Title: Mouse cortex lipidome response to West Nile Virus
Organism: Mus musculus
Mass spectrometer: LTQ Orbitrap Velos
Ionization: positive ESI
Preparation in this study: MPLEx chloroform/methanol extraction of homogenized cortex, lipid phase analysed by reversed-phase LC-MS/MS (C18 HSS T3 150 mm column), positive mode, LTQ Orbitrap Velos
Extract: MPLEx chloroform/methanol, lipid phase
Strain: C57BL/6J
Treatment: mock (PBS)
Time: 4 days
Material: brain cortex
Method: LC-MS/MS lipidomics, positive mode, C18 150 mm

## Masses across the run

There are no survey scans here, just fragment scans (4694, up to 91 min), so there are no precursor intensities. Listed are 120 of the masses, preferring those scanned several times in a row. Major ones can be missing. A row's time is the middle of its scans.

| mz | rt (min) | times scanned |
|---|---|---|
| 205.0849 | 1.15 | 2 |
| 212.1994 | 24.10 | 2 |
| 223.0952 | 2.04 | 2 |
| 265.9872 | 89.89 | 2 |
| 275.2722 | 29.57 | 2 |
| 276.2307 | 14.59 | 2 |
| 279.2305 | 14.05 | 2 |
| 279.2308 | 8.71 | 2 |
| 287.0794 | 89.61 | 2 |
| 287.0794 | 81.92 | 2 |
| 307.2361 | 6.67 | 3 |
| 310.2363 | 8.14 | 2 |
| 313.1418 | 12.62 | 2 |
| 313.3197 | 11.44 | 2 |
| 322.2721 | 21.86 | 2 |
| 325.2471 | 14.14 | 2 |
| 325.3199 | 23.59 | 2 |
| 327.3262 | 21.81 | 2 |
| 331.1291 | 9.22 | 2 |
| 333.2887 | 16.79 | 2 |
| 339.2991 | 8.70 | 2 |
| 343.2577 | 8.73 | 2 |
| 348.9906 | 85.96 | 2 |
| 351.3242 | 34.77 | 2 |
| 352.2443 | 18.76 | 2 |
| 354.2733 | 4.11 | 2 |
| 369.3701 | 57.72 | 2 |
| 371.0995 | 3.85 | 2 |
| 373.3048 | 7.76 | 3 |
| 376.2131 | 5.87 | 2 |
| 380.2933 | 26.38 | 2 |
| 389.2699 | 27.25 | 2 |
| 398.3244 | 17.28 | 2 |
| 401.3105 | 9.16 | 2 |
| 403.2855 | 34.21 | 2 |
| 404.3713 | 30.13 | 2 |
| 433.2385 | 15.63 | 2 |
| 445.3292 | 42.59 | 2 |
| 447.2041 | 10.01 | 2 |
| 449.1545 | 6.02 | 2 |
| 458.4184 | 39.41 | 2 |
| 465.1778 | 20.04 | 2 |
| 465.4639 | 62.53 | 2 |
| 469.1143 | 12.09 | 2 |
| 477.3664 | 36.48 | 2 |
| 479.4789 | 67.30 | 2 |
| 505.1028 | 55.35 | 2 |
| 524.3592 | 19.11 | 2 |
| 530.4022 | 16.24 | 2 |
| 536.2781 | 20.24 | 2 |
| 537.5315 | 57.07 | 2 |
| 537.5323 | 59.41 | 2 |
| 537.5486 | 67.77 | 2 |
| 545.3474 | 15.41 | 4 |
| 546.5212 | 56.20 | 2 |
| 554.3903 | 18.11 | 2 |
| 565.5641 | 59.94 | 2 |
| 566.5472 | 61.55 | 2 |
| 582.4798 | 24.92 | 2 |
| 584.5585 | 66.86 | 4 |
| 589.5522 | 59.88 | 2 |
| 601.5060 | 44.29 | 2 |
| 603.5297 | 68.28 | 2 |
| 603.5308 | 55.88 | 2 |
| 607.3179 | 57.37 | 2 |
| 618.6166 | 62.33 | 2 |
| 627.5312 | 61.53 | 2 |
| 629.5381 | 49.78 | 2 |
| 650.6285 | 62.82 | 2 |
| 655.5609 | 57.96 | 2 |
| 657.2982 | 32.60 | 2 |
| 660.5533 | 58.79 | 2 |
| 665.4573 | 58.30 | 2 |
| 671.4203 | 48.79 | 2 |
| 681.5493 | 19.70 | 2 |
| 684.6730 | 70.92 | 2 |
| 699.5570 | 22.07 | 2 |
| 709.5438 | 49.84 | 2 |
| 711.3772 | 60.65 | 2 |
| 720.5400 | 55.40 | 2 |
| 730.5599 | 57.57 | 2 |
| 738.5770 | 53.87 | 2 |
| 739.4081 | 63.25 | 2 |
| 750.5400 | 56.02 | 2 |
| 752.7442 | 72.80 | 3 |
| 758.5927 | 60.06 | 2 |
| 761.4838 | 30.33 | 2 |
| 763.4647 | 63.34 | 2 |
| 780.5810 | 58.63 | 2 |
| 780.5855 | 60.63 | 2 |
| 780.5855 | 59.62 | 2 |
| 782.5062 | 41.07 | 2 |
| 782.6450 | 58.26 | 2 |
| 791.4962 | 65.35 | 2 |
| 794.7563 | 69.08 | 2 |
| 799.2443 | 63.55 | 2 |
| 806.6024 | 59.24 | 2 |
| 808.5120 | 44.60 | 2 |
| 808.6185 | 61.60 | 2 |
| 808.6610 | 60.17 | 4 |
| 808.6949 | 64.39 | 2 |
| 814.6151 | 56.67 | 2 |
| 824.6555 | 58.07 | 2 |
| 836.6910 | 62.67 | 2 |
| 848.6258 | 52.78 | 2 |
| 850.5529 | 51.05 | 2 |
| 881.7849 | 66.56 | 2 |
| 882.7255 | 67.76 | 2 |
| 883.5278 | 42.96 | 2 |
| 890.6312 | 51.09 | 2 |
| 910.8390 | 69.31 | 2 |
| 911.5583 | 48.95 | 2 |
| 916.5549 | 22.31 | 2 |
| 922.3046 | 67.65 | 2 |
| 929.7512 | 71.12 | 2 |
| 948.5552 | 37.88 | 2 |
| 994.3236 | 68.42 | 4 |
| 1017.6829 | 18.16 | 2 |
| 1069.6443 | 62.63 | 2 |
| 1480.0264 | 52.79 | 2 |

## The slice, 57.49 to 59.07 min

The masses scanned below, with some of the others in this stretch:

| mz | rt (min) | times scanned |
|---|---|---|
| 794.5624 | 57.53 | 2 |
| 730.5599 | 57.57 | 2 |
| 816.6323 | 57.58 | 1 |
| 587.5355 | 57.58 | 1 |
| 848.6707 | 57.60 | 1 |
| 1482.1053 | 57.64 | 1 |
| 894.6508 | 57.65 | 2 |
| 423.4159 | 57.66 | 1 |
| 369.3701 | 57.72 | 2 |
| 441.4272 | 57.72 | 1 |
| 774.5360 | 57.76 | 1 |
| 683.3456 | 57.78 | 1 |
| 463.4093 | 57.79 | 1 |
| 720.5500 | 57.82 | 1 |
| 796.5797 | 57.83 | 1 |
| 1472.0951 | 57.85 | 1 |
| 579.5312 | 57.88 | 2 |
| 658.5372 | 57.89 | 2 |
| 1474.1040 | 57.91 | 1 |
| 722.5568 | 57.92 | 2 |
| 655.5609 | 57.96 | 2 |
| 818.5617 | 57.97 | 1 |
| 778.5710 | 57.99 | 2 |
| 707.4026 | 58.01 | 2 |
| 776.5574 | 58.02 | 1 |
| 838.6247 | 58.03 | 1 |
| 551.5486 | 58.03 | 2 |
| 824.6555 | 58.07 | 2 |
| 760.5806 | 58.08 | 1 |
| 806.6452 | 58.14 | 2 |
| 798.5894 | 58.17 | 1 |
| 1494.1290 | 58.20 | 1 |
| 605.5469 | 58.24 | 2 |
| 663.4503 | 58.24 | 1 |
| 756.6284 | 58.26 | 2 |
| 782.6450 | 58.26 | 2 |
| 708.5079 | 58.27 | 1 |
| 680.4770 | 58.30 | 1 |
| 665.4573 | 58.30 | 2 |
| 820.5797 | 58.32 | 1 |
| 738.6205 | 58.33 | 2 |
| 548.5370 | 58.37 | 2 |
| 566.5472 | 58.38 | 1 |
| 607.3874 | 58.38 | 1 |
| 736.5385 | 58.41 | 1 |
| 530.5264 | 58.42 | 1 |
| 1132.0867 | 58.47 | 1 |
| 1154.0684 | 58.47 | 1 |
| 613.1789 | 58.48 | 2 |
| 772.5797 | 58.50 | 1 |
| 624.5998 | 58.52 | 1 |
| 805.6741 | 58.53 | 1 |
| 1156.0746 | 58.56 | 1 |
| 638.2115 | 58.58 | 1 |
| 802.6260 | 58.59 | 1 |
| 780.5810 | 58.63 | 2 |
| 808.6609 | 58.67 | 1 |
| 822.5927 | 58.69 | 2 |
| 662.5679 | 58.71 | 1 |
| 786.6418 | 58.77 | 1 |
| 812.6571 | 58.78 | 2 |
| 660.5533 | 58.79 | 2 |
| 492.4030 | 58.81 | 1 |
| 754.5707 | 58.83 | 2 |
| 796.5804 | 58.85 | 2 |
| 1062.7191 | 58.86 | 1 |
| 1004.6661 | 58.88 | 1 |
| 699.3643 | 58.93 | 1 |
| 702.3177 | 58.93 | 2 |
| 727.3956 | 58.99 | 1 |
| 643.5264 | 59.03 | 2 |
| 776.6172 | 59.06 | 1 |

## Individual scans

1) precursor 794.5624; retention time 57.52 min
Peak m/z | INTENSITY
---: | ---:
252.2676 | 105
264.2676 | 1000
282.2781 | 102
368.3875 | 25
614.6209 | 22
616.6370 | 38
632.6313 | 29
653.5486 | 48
Best ion formula, uncertain: C45H81NO8P+. Estimated probability 0.74.
Peak assignments:
  653.5486: C43H73O4+
  282.2781: C18H36NO+
  264.2676: C18H34N+
  252.2676: C17H34N+

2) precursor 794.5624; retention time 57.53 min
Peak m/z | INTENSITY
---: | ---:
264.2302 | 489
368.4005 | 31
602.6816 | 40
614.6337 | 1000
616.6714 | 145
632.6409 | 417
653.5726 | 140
Best ion formula, uncertain: C45H81NO8P+. A better scan would help confirm this. Some main peaks are unassigned, so the spectrum may be mixed.

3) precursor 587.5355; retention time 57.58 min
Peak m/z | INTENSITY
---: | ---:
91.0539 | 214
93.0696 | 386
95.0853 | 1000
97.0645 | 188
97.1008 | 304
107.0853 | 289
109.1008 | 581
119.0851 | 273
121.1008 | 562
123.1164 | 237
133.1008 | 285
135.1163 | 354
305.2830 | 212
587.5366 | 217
Best ion formula, uncertain: C39H71O3+. Estimated probability 0.71.
Peak assignments:
  587.5366: C39H71O3+ (precursor)
  305.2830: C21H37O+
  135.1163: C10H15+
  133.1008: C10H13+
  123.1164: C9H15+
  121.1008: C9H13+
  119.0851: C9H11+
  109.1008: C8H13+
  107.0853: C8H11+
  97.1008: C7H13+
  97.0645: C6H9O+
  95.0853: C7H11+
  93.0696: C7H9+
  91.0539: C7H7+

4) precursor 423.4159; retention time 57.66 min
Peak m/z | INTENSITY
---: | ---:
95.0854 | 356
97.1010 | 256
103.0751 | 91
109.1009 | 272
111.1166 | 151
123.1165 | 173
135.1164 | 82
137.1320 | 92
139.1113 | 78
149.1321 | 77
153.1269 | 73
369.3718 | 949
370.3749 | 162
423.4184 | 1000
Fragments with one fitting formula: 153.1269 C10H17O+, 149.1321 C11H17+, 139.1113 C9H15O+, 137.1320 C10H17+, 135.1164 C10H15+, 123.1165 C9H15+, 111.1166 C8H15+, 109.1009 C8H13+, 103.0751 C5H11O2+, 97.1010 C7H13+, 95.0854 C7H11+. Formula candidates: C28H55O2+, score 0.39.

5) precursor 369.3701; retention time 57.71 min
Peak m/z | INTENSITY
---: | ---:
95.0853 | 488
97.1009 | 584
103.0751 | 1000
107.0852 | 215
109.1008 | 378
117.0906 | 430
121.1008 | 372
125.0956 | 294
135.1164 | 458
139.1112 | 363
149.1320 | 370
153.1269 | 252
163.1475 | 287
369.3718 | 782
Best ion formula, uncertain: C24H49O2+. Estimated probability 0.89. Likely class: Fatty Acyls.
Peak assignments:
  369.3718: C24H49O2+ (precursor)
  163.1475: C12H19+
  153.1269: C10H17O+
  149.1320: C11H17+
  139.1112: C9H15O+
  135.1164: C10H15+
  125.0956: C8H13O+
  121.1008: C9H13+
  117.0906: C6H13O2+
  109.1008: C8H13+
  107.0852: C8H11+
  103.0751: C5H11O2+
  97.1009: C7H13+
  95.0853: C7H11+

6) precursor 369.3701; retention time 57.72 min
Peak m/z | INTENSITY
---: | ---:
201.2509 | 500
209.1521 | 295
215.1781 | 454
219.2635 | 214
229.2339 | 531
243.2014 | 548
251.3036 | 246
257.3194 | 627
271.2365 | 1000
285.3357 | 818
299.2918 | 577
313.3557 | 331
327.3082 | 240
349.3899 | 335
Best ion formula, uncertain: C24H49O2+. Some main peaks are unassigned, so the spectrum may be mixed.

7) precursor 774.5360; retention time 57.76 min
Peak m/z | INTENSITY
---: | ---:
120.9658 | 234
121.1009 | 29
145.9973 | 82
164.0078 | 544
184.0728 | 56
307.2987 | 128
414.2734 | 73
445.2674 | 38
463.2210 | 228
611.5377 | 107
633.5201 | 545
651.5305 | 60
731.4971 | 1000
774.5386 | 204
Best ion formula, uncertain: C43H78NNaO7P+. A better scan would help confirm this. Estimated probability 0.71.
Peak assignments:
  774.5386: C43H78NNaO7P+ (precursor)
  731.4971: C41H73NaO7P+
  463.2210: C23H37NaO6P+
  414.2734: C20H42NNaO4P+
  307.2987: C21H39O+
  164.0078: C2H8NNaO4P+
  145.9973: C2H6NNaO3P+

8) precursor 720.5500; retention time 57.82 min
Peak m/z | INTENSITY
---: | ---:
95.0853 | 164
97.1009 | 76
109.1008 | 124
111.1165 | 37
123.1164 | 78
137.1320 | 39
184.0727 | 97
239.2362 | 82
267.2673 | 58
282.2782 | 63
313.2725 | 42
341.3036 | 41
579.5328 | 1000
The ion is C39H79NO8P+. Estimated probability 1.00. Likely class: Glycerophospholipids.
Peak assignments:
  579.5328: C37H71O4+
  341.3036: C21H41O3+
  313.2725: C19H37O3+
  282.2782: C18H36NO+
  267.2673: C18H35O+
  239.2362: C16H31O+
  184.0727: C5H15NO4P+
  123.1164: C9H15+
  109.1008: C8H13+
  97.1009: C7H13+
  95.0853: C7H11+

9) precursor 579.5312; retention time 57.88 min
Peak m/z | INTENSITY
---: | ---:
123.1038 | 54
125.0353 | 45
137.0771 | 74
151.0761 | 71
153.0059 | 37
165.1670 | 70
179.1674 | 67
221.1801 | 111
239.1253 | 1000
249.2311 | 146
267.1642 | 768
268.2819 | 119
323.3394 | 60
The ion is C37H71O4+. A better scan would help confirm this.

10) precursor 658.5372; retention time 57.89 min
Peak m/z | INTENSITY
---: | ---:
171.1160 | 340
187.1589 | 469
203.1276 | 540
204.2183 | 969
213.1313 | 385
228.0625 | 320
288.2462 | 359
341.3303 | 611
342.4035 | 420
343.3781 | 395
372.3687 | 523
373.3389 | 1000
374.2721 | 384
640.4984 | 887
The ion is C41H72NO5+. A better scan would help confirm this.

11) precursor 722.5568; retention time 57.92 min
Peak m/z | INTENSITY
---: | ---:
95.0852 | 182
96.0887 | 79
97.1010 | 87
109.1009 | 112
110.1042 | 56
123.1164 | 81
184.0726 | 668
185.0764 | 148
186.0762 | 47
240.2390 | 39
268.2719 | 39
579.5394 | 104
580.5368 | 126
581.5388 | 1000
Best ion formula, uncertain: C39H79NO8P+. The selected precursor is its M+2 isotope peak. Estimated probability 0.68.

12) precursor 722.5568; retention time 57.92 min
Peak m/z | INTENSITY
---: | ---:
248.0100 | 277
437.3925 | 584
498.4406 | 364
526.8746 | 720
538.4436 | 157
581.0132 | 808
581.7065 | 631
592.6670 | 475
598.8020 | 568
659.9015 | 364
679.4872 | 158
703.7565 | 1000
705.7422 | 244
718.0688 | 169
Best ion formula, uncertain: C39H79NO8P+. The selected precursor is its M+2 isotope peak.

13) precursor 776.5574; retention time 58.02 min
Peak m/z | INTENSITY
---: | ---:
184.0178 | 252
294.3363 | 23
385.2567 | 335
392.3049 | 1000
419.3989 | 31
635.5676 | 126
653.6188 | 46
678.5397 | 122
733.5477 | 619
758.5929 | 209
Best ion formula, uncertain: C45H79NO7P+. Estimated probability 0.71.
Peak assignments:
  733.5477: C44H78O6P+

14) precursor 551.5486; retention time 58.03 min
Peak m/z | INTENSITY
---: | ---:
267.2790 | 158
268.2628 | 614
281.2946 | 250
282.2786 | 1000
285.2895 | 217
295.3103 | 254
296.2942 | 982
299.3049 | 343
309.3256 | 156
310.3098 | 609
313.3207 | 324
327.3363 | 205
Tentatively N-[2-(hexadecanoylamino)ethyl]heptadecanamide, CCCCCCCCCCCCCCCCC(=O)NCCNC(=O)CCCCCCCCCCCCCCC or a related isomer (C35H70N2O2, [M+H]+). Estimated probability 0.57. Likely class: Fatty Acyls.
Peak assignments:
  327.3363: C20H43N2O+
  313.3207: C19H41N2O+
  310.3098: C20H40NO+
  309.3256: C20H41N2+
  299.3049: C18H39N2O+
  296.2942: C19H38NO+
  295.3103: C19H39N2+
  285.2895: C17H37N2O+
  282.2786: C18H36NO+
  281.2946: C18H37N2+
  268.2628: C17H34NO+
  267.2790: C17H35N2+

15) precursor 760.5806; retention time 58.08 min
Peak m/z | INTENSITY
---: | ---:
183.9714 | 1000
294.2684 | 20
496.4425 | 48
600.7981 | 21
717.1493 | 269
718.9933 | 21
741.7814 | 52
Best ion formula, uncertain: C42H83NO8P+. A better scan would help confirm this. Some main peaks are unassigned, so the spectrum may be mixed.

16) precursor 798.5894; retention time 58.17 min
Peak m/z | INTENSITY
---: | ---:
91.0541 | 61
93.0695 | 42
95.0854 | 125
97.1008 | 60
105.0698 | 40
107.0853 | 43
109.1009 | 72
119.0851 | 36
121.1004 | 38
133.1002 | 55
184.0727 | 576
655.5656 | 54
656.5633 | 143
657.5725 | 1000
Mass differences fit C2H8NO4P to 657.5725. Fragments with one fitting formula: 133.1002 C10H13+, 109.1009 C8H13+, 97.1008 C7H13+, 95.0854 C7H11+, 91.0541 C7H7+.

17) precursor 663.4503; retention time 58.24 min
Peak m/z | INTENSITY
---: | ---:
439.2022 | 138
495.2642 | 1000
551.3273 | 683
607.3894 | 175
[M+H]+ of C42H63O4P, probably Tris(2,4-di-tert-butylphenyl)phosphate, CC(C)(C)c1ccc(OP(=O)(Oc2ccc(C(C)(C)C)cc2C(C)(C)C)Oc2ccc(C(C)(C)C)cc2C(C)(C)C)c(C(C)(C)C)c1. Estimated probability 0.80. Likely class: Organic phosphoric acids and derivatives.
Peak assignments:
  607.3894: C38H56O4P+
  551.3273: C34H48O4P+
  495.2642: C30H40O4P+
  439.2022: C26H32O4P+
Possible structures for C42H63O4P [M+H]+ (probability):
  Tris(2,4-di-tert-butylphenyl)phosphate, CC(C)(C)c1ccc(OP(=O)(Oc2ccc(C(C)(C)C)cc2C(C)(C)C)Oc2ccc(C(C)(C)C)cc2C(C)(C)C)c(C(C)(C)C)c1 (80%)
  tris(3,5-ditert-butylphenyl) phosphate, CC(C)(C)c1cc(OP(=O)(Oc2cc(C(C)(C)C)cc(C(C)(C)C)c2)Oc2cc(C(C)(C)C)cc(C(C)(C)C)c2)cc(C(C)(C)C)c1 (4%)
  none of these (16%)

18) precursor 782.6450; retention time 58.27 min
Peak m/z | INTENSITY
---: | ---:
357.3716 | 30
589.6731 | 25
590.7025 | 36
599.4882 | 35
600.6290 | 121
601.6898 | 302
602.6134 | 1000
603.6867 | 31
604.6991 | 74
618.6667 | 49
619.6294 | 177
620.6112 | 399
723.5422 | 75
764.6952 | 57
Best ion formula, uncertain: C46H88NO8+. A better scan would help confirm this.

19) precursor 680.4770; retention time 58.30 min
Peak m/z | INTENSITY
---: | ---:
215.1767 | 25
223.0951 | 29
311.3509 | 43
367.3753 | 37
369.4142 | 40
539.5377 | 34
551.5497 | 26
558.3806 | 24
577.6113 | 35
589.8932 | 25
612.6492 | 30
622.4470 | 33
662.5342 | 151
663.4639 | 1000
Best ion formula, uncertain: C42H67NO4P+. Another ion of the same compound would help confirm this. Some main peaks are unassigned, so the spectrum may be mixed.

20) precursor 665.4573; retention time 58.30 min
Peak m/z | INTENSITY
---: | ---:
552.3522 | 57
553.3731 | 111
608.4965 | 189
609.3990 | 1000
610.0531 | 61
Best ion formula, uncertain: C42H64O4P+. The selected precursor is its M+2 isotope peak.

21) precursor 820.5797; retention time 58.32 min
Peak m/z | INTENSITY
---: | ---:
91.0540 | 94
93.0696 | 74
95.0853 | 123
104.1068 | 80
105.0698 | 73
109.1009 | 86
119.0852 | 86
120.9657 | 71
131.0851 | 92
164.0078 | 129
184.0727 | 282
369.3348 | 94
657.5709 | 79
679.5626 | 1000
The ion is C47H83NO8P+.

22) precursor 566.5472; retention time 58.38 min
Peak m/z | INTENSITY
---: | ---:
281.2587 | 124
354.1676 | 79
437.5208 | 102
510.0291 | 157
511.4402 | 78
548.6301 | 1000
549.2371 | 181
The ion is C36H72NO3+. A better scan would help confirm this.

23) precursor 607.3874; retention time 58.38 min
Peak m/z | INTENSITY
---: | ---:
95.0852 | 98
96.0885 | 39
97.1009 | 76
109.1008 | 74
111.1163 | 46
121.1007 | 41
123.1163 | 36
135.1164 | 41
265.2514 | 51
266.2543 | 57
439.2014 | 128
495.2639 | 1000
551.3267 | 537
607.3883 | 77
Ion C38H56O4P+, likely [M+H]+ of C38H55O4P; structure open. Estimated probability 0.81.
Peak assignments:
  607.3883: C38H56O4P+ (precursor)
  551.3267: C34H48O4P+
  495.2639: C30H40O4P+
  439.2014: C26H32O4P+
  265.2514: C18H33O+
  135.1164: C10H15+
  121.1007: C9H13+
  111.1163: C8H15+
  109.1008: C8H13+
  97.1009: C7H13+
  95.0852: C7H11+
Possible structures for C38H55O4P [M+H]+ (probability):
  CC(C)(C)c1ccc(OP(=O)(Oc2ccc(C(C)(C)C)cc2C(C)(C)C)Oc2ccc(C(C)(C)C)cc2C(C)(C)C)cc1 (in silico) (15%)
  (2-tert-butylphenyl) bis(2,4-ditert-butylphenyl) phosphate, CC(C)(C)c1ccc(OP(=O)(Oc2ccccc2C(C)(C)C)Oc2ccc(C(C)(C)C)cc2C(C)(C)C)c(C(C)(C)C)c1 (6%)
  none of these (79%)

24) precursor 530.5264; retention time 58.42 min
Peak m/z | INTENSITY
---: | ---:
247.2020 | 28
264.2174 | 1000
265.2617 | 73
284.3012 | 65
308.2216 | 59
Best ion formula, uncertain: C36H68NO+. A better scan would help confirm this.

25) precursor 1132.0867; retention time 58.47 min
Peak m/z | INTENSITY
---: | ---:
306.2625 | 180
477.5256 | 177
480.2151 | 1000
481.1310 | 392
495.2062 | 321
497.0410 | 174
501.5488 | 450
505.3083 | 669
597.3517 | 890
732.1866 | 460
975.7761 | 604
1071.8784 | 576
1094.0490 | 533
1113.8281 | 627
Best ion formula, uncertain: C72H143N2O6+. Another ion of the same compound would help confirm this.

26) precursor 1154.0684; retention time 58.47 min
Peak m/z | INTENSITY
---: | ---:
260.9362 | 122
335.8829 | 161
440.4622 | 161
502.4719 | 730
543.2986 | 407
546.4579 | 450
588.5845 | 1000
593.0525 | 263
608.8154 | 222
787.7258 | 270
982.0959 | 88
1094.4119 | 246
Best ion formula, uncertain: C72H142N2NaO6+. Another ion of the same compound would help confirm this.

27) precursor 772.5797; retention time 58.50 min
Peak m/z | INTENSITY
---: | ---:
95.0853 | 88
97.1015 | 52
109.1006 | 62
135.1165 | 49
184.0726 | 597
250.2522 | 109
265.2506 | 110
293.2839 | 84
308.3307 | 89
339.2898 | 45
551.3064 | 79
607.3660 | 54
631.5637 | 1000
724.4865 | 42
The ion is C43H83NO8P+. Estimated probability 1.00. Likely class: Glycerophospholipids.
Peak assignments:
  631.5637: C41H75O4+
  339.2898: C21H39O3+
  308.3307: C21H42N+
  293.2839: C20H37O+
  265.2506: C18H33O+
  250.2522: C17H32N+
  184.0726: C5H15NO4P+
  135.1165: C10H15+
  109.1006: C8H13+
  97.1015: C7H13+
  95.0853: C7H11+

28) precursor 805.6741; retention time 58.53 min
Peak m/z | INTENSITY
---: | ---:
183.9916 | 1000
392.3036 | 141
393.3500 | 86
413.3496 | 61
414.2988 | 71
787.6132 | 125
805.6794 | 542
Best ion formula, uncertain: C45H94N2O7P+. A better scan would help confirm this. Estimated probability 0.70.
Peak assignments:
  805.6794: C45H94N2O7P+ (precursor)
  414.2988: C26H40NO3+
  393.3500: C29H45+
  183.9916: C7H5O4P+•

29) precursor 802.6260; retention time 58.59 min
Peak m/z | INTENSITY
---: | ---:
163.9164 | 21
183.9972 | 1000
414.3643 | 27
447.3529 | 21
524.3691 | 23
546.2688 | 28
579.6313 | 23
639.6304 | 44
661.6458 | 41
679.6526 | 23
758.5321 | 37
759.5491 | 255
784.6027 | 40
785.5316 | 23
Best ion formula, uncertain: C45H89NO8P+. A better scan would help confirm this. Some main peaks are unassigned, so the spectrum may be mixed.

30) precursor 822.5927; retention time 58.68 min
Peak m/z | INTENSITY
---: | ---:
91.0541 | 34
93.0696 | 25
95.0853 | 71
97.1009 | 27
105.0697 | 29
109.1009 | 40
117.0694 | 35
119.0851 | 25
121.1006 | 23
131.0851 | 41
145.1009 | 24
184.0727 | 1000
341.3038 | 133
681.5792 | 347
Best ion formula, uncertain: C47H85NO8P+. Estimated probability 0.80.
Peak assignments:
  681.5792: C45H77O4+
  341.3038: C21H41O3+
  184.0727: C5H15NO4P+
  131.0851: C10H11+
  95.0853: C7H11+

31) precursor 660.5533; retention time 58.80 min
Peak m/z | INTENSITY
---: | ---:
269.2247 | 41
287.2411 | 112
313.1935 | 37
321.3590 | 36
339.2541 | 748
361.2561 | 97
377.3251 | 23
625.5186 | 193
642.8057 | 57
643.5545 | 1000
The ion is C41H74NO5+. Estimated probability 0.98. Likely class: Glycerolipids. A better scan would help confirm this.
Peak assignments:
  643.5545: C41H73NO4+•
  625.5186: C41H69O4+
  339.2541: C23H33NO+•
  269.2247: C20H29+

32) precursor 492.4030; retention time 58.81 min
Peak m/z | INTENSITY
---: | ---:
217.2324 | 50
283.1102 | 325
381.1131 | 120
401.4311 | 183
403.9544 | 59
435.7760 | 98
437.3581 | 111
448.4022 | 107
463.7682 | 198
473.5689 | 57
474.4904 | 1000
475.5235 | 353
Best ion formula, uncertain: C30H54NO4+. A better scan would help confirm this. Some main peaks are unassigned, so the spectrum may be mixed.

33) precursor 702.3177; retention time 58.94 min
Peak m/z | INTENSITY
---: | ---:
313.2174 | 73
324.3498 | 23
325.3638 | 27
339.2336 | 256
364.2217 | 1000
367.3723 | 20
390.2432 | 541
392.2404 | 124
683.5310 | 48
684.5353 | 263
Formula candidates: C39H48N3O7S+, score 0.10.

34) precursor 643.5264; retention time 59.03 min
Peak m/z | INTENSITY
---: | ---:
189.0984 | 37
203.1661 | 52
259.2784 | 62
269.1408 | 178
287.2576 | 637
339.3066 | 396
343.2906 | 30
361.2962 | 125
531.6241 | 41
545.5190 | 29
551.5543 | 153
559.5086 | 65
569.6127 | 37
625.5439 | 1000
The ion is C41H71O5+. A better scan would help confirm this.

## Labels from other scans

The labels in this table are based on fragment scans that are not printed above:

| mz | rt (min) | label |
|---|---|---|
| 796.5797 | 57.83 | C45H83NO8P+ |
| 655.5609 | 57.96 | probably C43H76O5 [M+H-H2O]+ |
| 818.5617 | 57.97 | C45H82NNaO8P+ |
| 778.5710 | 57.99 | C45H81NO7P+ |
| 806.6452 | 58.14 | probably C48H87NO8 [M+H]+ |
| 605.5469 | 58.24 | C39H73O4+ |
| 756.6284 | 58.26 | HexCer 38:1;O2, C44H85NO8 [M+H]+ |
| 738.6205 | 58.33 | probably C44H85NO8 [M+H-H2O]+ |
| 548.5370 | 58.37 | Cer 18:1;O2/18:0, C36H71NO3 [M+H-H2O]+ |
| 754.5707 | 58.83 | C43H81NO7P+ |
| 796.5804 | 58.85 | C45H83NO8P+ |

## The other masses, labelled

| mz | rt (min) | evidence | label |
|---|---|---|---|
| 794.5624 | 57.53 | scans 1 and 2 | tentatively C45H81NO8P+ |
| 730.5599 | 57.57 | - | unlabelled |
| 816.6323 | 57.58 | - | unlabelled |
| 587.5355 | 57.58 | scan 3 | tentatively C39H71O3+ |
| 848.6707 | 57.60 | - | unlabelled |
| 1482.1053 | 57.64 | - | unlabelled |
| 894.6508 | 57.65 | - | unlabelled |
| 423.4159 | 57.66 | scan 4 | unlabelled |
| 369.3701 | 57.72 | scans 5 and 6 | tentatively C24H49O2+ |
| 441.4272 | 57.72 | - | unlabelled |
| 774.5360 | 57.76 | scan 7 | tentatively C43H78NNaO7P+ |
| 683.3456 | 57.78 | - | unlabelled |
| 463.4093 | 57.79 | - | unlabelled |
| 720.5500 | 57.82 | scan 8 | C39H79NO8P+ |
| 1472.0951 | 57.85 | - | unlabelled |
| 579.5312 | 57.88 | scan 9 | probably C37H71O4+ |
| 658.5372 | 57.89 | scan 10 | probably C41H72NO5+ |
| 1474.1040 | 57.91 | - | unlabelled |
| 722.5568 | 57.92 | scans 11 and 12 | perhaps an isotope peak of C39H79NO8P+ |
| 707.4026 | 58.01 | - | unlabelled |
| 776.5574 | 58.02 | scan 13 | tentatively C45H79NO7P+ |
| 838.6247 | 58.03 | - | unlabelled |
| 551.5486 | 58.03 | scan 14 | tentatively N-[2-(hexadecanoylamino)ethyl]heptadecanamide or an isomer, C35H70N2O2 [M+H]+, usually a lab contaminant |
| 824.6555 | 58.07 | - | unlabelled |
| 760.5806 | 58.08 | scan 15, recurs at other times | tentatively C42H83NO8P+ (the spectrum may be mixed) (perhaps background, or a peak's tail) |
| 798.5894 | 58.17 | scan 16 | unlabelled |
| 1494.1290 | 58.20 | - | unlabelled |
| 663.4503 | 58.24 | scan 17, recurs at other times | likely Tris(2,4-di-tert-butylphenyl)phosphate, C42H63O4P [M+H]+, usually a lab contaminant (perhaps background, or a peak's tail) |
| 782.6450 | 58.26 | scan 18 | tentatively C46H88NO8+ |
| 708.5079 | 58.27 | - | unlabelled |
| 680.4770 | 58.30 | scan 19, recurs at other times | tentatively C42H67NO4P+ (the spectrum may be mixed) (perhaps background, or a peak's tail) |
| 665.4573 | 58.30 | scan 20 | perhaps an isotope peak of C42H64O4P+ |
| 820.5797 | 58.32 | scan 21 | probably C47H83NO8P+ |
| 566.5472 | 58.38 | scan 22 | probably C36H72NO3+ |
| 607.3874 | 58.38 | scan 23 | probably C38H55O4P [M+H]+ |
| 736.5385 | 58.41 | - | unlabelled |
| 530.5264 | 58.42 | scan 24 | tentatively C36H68NO+ |
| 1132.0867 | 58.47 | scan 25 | tentatively C72H143N2O6+ |
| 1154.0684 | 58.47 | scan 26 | tentatively C72H142N2NaO6+ |
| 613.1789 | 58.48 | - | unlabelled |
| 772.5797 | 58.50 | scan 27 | C43H83NO8P+ |
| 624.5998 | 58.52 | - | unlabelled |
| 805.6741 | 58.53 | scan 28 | tentatively C45H94N2O7P+ |
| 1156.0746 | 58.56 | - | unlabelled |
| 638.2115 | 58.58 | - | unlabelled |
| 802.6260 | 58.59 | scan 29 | tentatively C45H89NO8P+ (the spectrum may be mixed) |
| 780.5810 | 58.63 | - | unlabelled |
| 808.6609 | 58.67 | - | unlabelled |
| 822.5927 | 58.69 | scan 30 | tentatively C47H85NO8P+ |
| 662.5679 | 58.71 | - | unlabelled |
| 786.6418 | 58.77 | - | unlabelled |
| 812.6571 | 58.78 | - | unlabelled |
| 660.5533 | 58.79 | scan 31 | probably C41H74NO5+ |
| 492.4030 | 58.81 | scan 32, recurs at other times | tentatively C30H54NO4+ (the spectrum may be mixed) (perhaps background, or a peak's tail) |
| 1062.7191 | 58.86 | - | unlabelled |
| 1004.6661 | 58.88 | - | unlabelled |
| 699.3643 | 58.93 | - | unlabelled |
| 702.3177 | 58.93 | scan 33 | unlabelled |
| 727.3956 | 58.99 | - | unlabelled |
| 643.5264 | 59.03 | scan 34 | probably C41H71O5+ |
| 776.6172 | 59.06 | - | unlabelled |